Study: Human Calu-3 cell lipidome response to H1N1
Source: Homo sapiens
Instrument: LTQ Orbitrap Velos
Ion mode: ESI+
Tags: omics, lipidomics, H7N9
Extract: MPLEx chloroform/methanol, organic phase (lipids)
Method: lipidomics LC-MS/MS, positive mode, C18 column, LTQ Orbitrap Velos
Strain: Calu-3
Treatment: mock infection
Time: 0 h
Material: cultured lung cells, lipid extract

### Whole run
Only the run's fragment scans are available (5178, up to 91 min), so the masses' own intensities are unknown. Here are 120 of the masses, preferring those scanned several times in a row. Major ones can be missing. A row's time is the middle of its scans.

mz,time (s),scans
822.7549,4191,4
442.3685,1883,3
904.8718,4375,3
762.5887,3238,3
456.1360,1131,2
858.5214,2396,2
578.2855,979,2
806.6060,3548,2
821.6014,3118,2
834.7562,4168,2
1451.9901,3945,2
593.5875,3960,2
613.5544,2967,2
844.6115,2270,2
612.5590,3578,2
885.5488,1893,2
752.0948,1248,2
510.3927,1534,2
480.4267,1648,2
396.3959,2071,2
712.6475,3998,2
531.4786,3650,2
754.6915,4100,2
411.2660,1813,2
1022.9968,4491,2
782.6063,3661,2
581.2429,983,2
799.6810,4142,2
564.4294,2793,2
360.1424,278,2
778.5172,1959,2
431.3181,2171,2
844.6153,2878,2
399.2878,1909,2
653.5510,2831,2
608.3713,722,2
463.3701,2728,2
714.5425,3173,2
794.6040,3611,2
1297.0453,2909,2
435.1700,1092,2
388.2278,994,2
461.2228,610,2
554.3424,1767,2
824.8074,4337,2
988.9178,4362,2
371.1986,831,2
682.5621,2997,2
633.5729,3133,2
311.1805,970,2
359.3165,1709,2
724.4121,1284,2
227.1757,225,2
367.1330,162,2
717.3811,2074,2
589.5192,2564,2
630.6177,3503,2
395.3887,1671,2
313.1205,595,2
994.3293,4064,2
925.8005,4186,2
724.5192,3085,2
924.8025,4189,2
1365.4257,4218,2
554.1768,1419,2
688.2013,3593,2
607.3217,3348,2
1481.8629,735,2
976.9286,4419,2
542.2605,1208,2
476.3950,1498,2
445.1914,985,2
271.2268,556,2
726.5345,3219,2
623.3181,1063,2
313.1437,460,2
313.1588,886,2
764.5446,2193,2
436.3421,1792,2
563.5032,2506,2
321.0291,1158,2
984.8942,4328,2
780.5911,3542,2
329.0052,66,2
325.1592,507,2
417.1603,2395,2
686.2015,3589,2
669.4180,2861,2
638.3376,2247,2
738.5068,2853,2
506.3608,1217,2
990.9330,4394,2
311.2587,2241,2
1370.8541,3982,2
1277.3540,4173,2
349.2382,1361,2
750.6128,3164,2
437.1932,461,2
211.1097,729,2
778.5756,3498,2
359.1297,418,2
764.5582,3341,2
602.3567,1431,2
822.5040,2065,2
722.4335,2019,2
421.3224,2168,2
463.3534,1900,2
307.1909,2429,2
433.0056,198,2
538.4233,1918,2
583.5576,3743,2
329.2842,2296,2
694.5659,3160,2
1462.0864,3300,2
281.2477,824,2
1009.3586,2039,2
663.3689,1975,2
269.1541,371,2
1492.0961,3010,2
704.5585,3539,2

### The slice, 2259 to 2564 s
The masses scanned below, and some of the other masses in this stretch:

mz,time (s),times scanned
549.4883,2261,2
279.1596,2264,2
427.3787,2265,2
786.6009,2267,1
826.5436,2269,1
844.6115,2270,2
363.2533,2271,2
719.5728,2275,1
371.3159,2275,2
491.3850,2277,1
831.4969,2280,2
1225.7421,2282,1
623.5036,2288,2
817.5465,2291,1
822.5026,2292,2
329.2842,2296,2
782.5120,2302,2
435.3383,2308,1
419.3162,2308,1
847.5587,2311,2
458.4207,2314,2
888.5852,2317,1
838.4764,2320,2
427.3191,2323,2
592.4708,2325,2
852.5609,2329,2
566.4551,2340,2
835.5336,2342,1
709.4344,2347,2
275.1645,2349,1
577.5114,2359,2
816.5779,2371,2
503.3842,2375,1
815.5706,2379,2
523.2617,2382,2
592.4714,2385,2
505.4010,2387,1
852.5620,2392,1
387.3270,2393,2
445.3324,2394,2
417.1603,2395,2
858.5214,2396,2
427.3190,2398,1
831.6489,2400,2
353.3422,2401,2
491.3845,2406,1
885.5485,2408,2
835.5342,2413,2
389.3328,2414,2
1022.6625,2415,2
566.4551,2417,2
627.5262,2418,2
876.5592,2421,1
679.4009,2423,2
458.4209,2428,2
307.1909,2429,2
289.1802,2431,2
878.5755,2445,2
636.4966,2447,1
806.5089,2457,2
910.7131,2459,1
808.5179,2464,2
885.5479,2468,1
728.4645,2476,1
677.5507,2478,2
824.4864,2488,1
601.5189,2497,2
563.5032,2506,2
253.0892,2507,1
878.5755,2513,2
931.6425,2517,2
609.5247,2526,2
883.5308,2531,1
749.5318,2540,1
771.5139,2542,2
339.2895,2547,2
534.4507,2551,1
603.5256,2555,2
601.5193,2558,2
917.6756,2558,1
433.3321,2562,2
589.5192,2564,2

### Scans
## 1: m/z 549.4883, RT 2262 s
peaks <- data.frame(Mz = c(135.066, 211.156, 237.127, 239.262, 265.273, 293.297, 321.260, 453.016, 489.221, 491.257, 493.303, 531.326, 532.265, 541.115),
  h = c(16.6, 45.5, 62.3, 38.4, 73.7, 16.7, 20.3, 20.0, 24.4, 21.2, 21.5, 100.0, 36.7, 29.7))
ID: The ion is C35H65O4+. This scan alone may not settle the call.

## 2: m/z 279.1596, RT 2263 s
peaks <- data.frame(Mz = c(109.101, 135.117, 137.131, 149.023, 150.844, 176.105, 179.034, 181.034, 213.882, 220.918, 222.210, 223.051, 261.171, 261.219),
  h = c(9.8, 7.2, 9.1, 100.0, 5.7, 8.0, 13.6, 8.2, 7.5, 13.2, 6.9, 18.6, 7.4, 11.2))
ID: Likely formula C16H22O4 ([M+H]+, ion C16H23O4+). Likely class: Benzene and substituted derivatives.
Structure candidates for C16H22O4 [M+H]+, most likely first: Dibutyl phthalate, CCCCOC(=O)c1ccccc1C(=O)OCCCC, p=10% | something else, p=90%
Peak formulas, by exact mass: m/z 109.101 C8H13+ | m/z 135.117 C10H15+ | m/z 149.023 C8H5O3+ | m/z 179.034 C9H7O4+

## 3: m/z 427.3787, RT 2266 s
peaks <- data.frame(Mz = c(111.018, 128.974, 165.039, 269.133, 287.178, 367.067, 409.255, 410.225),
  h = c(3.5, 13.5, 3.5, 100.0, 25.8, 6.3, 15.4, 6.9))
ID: The ion is C26H51O4+. This scan alone may not settle the call. Much of the strong signal is not assigned to this ion.

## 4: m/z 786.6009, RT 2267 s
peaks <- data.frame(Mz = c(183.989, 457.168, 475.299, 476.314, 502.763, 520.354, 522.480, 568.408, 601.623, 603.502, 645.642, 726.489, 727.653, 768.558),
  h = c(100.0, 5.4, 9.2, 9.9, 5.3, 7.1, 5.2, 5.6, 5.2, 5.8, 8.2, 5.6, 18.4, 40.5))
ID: Tentative composition C44H85NO8P+.

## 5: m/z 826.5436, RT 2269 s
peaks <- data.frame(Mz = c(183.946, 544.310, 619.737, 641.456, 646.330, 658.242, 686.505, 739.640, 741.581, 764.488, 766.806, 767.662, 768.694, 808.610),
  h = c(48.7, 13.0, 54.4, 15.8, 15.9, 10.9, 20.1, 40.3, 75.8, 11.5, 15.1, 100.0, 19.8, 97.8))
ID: Tentative composition C41H81NO13P+. This ion alone may not settle the call. Much of the strong signal is not assigned to this ion.

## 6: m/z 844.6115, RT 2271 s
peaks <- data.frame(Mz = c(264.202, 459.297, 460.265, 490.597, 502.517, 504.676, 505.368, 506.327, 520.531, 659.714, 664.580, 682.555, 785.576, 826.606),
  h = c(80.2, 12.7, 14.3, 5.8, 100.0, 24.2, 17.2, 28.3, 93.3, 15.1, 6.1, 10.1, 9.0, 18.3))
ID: The ion is C46H86NO12+. This scan alone may not settle the call.

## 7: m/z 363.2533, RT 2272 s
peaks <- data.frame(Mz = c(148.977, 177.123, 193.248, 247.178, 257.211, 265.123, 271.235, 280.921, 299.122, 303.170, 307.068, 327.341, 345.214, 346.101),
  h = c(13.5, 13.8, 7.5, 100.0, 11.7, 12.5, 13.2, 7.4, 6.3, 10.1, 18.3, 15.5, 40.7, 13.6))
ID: The ion is C22H35O4+. This scan alone may not settle the call. Much of the strong signal is not assigned to this ion.

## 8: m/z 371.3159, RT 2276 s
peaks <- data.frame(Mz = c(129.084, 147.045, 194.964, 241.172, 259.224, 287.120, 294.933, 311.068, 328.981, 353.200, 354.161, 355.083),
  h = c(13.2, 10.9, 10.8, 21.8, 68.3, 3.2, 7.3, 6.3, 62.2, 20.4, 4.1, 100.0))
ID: The ion is C22H43O4+. This scan alone may not settle the call. Much of the strong signal is not assigned to this ion.

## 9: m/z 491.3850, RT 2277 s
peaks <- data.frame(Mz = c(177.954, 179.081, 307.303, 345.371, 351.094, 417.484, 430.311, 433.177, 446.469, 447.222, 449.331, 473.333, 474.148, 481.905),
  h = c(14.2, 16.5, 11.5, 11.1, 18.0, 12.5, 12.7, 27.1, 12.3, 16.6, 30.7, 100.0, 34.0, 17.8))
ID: Tentative composition C29H51N2O4+. This scan alone may not settle the call. Much of the strong signal is not assigned to this ion.

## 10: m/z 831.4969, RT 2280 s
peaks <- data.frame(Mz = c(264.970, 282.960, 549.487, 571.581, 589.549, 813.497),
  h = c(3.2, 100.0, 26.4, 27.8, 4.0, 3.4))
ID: The ion is C41H77NaO13P+. This scan alone may not settle the call.

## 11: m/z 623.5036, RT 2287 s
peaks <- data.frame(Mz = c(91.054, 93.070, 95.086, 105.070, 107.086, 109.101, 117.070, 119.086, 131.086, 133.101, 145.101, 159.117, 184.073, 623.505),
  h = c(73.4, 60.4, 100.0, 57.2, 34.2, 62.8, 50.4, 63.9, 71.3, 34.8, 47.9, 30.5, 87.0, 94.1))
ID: Level 4: C41H67O4+.
Peak formulas, by exact mass: m/z 91.054 C7H7+ | m/z 93.070 C7H9+ | m/z 95.086 C7H11+ | m/z 105.070 C8H9+ | m/z 107.086 C8H11+ | m/z 109.101 C8H13+ | m/z 117.070 C9H9+ | m/z 119.086 C9H11+ | m/z 131.086 C10H11+ | m/z 133.101 C10H13+ | m/z 145.101 C11H13+ | m/z 159.117 C12H15+ | m/z 623.505 C41H67O4+ precursor

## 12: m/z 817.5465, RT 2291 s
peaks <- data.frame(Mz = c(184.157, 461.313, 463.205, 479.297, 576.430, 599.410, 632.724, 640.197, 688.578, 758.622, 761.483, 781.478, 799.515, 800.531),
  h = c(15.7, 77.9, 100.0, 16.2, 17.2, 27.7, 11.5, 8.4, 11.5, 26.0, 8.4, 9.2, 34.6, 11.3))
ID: Tentative composition C48H73N4O7+. This ion alone may not settle the call.

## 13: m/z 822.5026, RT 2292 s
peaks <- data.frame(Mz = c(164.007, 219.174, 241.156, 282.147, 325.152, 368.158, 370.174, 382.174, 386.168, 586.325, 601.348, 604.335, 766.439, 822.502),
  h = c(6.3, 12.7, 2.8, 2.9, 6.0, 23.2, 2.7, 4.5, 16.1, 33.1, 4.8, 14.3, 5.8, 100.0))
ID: Likely formula C48H69N3O7 ([M+Na]+, ion C48H69N3NaO7+).
Structure candidates for C48H69N3O7 [M+Na]+, most likely first: CC(C)(C)c1cc(Cn2c(=O)n(Cc3cc(C(C)(C)C)c(O)c(C(C)(C)C)c3)c(=O)n(Cc3cc(C(C)(C)C)c(O)c(C(C)(C)CO)c3)c2=O)cc(C(C)(C)C)c1O (in silico), p=7% | CC(C)(C)c1cc(Cn2c(=O)n(Cc3cc(C(C)(C)C)c(O)c(C(C)(C)C)c3)c(=O)n(C(O)c3cc(C(C)(C)C)c(O)c(C(C)(C)C)c3)c2=O)cc(C(C)(C)C)c1O (in silico), p=4% | CC(C)(C)c1cc(Cn2c(=O)n(Cc3cc(C(C)(C)C)c(O)c(C(C)(C)C)c3)c(=O)n(Cc3cc(C(C)(C)C)c(O)c(C(C)(C)C)c3O)c2=O)cc(C(C)(C)C)c1O (in silico), p=4% | something else, p=85%
Peak formulas, by exact mass: m/z 164.007 C4H3N3NaO3+ | m/z 219.174 C15H23O+ | m/z 241.156 C15H22NaO+ | m/z 282.147 C16H21NNaO2+ | m/z 325.152 C17H22N2NaO3+ | m/z 368.158 C18H23N3NaO4+ | m/z 370.174 C18H25N3NaO4+ | m/z 382.174 C19H25N3NaO4+ | m/z 386.168 C18H25N3NaO5+ | m/z 586.325 C33H45N3NaO5+ | m/z 601.348 C36H50NaO6+ | m/z 604.335 C33H47N3NaO6+ | m/z 766.439 C44H61N3NaO7+ loss of C4H8 | m/z 822.502 C48H69N3NaO7+ precursor

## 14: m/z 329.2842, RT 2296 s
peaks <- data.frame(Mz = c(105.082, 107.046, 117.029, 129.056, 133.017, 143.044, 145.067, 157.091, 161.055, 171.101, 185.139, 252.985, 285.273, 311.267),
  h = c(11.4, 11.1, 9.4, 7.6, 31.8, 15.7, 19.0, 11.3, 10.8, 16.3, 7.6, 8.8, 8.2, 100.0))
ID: The ion is C23H37O+. This scan alone may not settle the call. Much of the strong signal is not assigned to this ion.

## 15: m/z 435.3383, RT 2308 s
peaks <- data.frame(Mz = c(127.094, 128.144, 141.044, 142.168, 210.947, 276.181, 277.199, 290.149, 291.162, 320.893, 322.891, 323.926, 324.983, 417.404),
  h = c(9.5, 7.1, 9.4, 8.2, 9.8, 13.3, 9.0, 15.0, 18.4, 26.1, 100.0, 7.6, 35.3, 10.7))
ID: By mass alone: 128.144 C8H18N+. No formula scored well. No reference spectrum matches.

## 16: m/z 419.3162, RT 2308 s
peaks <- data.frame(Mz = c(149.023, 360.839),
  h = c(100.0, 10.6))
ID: Likely formula C26H42O4 ([M+H]+, ion C26H43O4+).
Peak formulas, by exact mass: m/z 149.023 C8H5O3+

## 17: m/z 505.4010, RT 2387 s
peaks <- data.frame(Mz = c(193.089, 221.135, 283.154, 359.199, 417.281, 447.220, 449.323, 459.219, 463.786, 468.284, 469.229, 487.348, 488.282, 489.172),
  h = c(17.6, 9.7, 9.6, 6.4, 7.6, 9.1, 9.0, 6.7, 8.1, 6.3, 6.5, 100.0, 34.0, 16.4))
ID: Tentative composition C30H53N2O4+. This scan alone may not settle the call. Much of the strong signal is not assigned to this ion.

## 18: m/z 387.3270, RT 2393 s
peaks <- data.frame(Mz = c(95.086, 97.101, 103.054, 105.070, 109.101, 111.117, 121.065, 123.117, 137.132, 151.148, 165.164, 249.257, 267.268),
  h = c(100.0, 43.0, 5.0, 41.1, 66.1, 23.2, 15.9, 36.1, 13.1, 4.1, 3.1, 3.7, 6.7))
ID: The ion is C26H43O2+.
Structure candidates for C26H42O2 [M+H]+, most likely first: 2-phenylethenyl octadecanoate, CCCCCCCCCCCCCCCCCC(=O)OC=Cc1ccccc1, p=39% | 1-Phenyl-1,3-eicosanedione, CCCCCCCCCCCCCCCCCC(=O)CC(=O)c1ccccc1, p=13% | (4-ethenylphenyl) octadecanoate, C=Cc1ccc(OC(=O)CCCCCCCCCCCCCCCCC)cc1, p=7% | something else, p=41%
Peak formulas, by exact mass: m/z 95.086 C7H11+ | m/z 97.101 C7H13+ | m/z 103.054 C8H7+ | m/z 105.070 C8H9+ | m/z 109.101 C8H13+ | m/z 111.117 C8H15+ | m/z 121.065 C8H9O+ | m/z 123.117 C9H15+ | m/z 137.132 C10H17+ | m/z 151.148 C11H19+ | m/z 267.268 C18H35O+

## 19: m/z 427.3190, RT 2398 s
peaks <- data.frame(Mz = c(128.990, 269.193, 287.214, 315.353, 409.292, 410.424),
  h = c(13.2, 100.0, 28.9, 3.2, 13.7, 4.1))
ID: Tentative composition C28H43O3+. This ion alone may not settle the call.

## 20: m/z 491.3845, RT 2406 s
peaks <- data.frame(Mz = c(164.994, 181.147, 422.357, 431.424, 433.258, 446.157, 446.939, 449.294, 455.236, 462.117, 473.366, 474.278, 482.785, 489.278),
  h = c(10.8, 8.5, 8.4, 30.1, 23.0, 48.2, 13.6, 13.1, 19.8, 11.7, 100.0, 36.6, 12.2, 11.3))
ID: Tentative composition C29H51N2O4+. Much of the strong signal is not assigned to this ion.

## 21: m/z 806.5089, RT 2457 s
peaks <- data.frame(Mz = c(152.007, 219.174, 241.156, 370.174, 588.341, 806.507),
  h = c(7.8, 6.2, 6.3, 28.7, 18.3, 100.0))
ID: Tentatively CC(C)Cc1cc(Cn2c(=O)n(Cc3cc(CC(C)C)c(O)c(C(C)(C)C)c3)c(=O)n(Cc3cc(CC(C)C)c(O)c(C(C)(C)C)c3)c2=O)cc(C(C)(C)C)c1O or a related isomer (C48H69N3O6, [M+Na]+).
Peak formulas, by exact mass: m/z 152.007 C3H3N3NaO3+ | m/z 219.174 C15H23O+ | m/z 241.156 C15H22NaO+ | m/z 370.174 C18H25N3NaO4+ | m/z 588.341 C33H47N3NaO5+ | m/z 806.507 C48H69N3NaO6+ precursor

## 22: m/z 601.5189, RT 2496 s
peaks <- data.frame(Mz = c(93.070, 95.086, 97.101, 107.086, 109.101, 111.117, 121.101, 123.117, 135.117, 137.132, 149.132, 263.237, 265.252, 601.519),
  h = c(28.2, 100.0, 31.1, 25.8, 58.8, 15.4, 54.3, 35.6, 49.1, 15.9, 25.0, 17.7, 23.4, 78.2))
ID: Likely formula C39H70O5 ([M+H-H2O]+, ion C39H69O4+).
Peak formulas, by exact mass: m/z 93.070 C7H9+ | m/z 95.086 C7H11+ | m/z 97.101 C7H13+ | m/z 107.086 C8H11+ | m/z 109.101 C8H13+ | m/z 111.117 C8H15+ | m/z 121.101 C9H13+ | m/z 123.117 C9H15+ | m/z 135.117 C10H15+ | m/z 137.132 C10H17+ | m/z 149.132 C11H17+ | m/z 263.237 C18H31O+ | m/z 265.252 C18H33O+ | m/z 601.519 C39H69O4+ precursor

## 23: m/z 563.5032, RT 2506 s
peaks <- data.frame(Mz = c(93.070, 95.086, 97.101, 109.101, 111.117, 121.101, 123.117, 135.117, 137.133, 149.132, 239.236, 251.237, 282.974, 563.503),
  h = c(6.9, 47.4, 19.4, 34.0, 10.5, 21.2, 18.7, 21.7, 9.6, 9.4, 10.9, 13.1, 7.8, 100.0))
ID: Tentative composition C36H67O4+.
Peak formulas, by exact mass: m/z 93.070 C7H9+ | m/z 95.086 C7H11+ | m/z 97.101 C7H13+ | m/z 109.101 C8H13+ | m/z 111.117 C8H15+ | m/z 121.101 C9H13+ | m/z 123.117 C9H15+ | m/z 135.117 C10H15+ | m/z 137.133 C10H17+ | m/z 149.132 C11H17+ | m/z 239.236 C16H31O+ | m/z 251.237 C17H31O+ | m/z 563.503 C36H67O4+ precursor

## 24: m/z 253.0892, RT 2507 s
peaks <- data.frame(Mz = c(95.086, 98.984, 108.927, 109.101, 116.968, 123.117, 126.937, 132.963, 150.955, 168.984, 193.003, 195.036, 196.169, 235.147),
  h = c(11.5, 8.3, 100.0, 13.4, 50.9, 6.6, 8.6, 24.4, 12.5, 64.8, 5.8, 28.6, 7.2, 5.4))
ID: By mass alone: 123.117 C9H15+, 109.101 C8H13+, 95.086 C7H11+. No formula scored well. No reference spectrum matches.

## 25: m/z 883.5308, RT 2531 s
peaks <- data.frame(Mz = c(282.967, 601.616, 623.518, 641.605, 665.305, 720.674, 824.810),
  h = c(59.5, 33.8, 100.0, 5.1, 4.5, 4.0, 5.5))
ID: Likely formula C45H81O13P ([M+Na]+, ion C45H81NaO13P+). This scan alone may not settle the call.

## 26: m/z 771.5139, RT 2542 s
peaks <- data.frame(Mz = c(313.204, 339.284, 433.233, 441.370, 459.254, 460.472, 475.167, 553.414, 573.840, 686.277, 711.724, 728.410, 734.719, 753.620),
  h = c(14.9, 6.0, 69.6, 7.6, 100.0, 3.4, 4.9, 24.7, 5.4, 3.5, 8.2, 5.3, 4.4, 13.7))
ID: Tentative composition C40H77NaO10P+.

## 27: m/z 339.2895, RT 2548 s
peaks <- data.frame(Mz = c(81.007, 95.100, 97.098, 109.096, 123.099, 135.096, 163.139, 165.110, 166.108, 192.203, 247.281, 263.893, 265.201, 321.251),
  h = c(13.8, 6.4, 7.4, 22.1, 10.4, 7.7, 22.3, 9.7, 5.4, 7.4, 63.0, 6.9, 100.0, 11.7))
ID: The ion is C21H39O3+. This scan alone may not settle the call. Much of the strong signal is not assigned to this ion.

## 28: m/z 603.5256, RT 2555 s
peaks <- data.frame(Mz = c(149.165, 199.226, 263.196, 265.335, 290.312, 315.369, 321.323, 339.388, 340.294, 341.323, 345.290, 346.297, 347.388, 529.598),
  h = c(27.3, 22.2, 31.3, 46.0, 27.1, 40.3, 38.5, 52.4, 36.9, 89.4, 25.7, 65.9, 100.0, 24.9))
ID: Tentative composition C39H69O4+. What was isolated is the M+2 isotope of that ion.

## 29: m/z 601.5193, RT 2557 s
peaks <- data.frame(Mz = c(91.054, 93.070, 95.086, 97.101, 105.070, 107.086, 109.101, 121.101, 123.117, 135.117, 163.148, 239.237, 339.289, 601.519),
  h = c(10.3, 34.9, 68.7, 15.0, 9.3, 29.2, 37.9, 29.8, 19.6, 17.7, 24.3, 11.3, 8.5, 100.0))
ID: Likely formula C39H70O5 ([M+H-H2O]+, ion C39H69O4+).
Peak formulas, by exact mass: m/z 91.054 C7H7+ | m/z 93.070 C7H9+ | m/z 95.086 C7H11+ | m/z 97.101 C7H13+ | m/z 105.070 C8H9+ | m/z 107.086 C8H11+ | m/z 109.101 C8H13+ | m/z 121.101 C9H13+ | m/z 123.117 C9H15+ | m/z 135.117 C10H15+ | m/z 163.148 C12H19+ | m/z 239.237 C16H31O+ | m/z 339.289 C21H39O3+ | m/z 601.519 C39H69O4+ precursor

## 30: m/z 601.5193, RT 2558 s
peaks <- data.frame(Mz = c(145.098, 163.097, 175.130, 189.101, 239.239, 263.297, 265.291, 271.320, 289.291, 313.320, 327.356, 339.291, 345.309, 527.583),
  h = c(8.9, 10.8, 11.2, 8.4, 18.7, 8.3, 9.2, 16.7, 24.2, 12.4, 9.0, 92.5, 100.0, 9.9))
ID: Tentative composition C39H69O4+.

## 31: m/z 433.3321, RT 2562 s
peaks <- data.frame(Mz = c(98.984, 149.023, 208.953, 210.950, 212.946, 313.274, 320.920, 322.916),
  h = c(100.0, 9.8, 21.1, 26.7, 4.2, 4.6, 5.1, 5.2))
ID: Tentative composition C27H45O4+. Much of the strong signal is not assigned to this ion.

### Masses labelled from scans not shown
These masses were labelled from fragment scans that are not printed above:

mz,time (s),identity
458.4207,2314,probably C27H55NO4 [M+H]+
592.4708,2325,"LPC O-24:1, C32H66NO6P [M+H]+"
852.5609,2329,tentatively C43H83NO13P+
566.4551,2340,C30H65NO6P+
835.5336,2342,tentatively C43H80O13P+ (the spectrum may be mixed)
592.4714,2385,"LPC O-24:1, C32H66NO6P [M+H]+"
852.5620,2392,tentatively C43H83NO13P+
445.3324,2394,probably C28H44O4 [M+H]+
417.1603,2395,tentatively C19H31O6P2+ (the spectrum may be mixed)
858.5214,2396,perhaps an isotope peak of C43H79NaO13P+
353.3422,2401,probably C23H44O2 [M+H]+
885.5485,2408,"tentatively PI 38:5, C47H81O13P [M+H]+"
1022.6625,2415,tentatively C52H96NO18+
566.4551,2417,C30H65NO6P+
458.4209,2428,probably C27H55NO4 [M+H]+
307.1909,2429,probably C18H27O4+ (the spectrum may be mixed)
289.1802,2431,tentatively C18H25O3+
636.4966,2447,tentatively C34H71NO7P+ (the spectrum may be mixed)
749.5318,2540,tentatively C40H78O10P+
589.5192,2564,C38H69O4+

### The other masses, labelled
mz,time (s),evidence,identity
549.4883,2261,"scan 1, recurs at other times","probably C35H65O4+ (perhaps background, or a peak's tail)"
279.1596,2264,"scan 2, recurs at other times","probably C16H22O4 [M+H]+ (perhaps background, or a peak's tail)"
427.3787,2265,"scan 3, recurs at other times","probably C26H51O4+ (the spectrum may be mixed) (perhaps background, or a peak's tail)"
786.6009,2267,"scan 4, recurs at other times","tentatively C44H85NO8P+ (perhaps background, or a peak's tail)"
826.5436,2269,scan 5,tentatively C41H81NO13P+ (the spectrum may be mixed)
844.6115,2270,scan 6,probably C46H86NO12+
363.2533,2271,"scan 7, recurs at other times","probably C22H35O4+ (the spectrum may be mixed) (perhaps background, or a peak's tail)"
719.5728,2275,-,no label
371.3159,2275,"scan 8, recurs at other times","probably C22H43O4+ (the spectrum may be mixed) (perhaps background, or a peak's tail)"
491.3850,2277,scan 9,tentatively C29H51N2O4+ (the spectrum may be mixed)
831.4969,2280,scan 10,probably C41H77NaO13P+
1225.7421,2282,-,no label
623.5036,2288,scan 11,C41H67O4+
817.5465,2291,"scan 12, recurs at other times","tentatively C48H73N4O7+ (perhaps background, or a peak's tail)"
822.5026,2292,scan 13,probably C48H69N3O7 [M+Na]+
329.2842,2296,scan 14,probably C23H37O+ (the spectrum may be mixed)
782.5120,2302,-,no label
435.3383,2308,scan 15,no label
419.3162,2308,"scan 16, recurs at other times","probably C26H42O4 [M+H]+ (perhaps background, or a peak's tail)"
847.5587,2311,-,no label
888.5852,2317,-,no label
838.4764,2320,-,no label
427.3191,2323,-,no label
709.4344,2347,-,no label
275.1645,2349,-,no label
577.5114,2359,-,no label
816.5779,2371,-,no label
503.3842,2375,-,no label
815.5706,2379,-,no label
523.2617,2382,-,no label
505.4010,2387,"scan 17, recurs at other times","tentatively C30H53N2O4+ (the spectrum may be mixed) (perhaps background, or a peak's tail)"
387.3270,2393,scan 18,C26H43O2+
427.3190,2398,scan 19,tentatively C28H43O3+
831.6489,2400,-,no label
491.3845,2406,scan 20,tentatively C29H51N2O4+ (the spectrum may be mixed)
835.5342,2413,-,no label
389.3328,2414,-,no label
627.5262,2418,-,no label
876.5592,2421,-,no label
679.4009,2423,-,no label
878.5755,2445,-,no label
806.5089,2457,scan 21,"tentatively CC(C)Cc1cc(Cn2c(=O)n(Cc3cc(CC(C)C)c(O)c(C(C)(C)C)c3)c(=O)n(Cc3cc(CC(C)C)c(O)c(C(C)(C)C)c3)c2=O)cc(C(C)(C)C)c1O or an isomer, C48H69N3O6 [M+Na]+, usually a lab contaminant"
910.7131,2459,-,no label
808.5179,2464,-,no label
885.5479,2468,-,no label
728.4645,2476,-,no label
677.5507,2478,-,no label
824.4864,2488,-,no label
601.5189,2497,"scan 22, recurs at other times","probably C39H70O5 [M+H-H2O]+ (perhaps background, or a peak's tail)"
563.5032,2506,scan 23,tentatively C36H67O4+
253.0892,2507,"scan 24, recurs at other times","no label (perhaps background, or a peak's tail)"
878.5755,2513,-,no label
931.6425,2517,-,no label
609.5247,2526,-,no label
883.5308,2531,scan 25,probably C45H81O13P [M+Na]+
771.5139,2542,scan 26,tentatively C40H77NaO10P+
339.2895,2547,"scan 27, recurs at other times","probably C21H39O3+ (the spectrum may be mixed) (perhaps background, or a peak's tail)"
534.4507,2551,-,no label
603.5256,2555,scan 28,perhaps an isotope peak of C39H69O4+
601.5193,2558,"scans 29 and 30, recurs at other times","probably C39H70O5 [M+H-H2O]+ (perhaps background, or a peak's tail)"
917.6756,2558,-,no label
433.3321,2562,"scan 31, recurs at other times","tentatively C27H45O4+ (the spectrum may be mixed) (perhaps background, or a peak's tail)"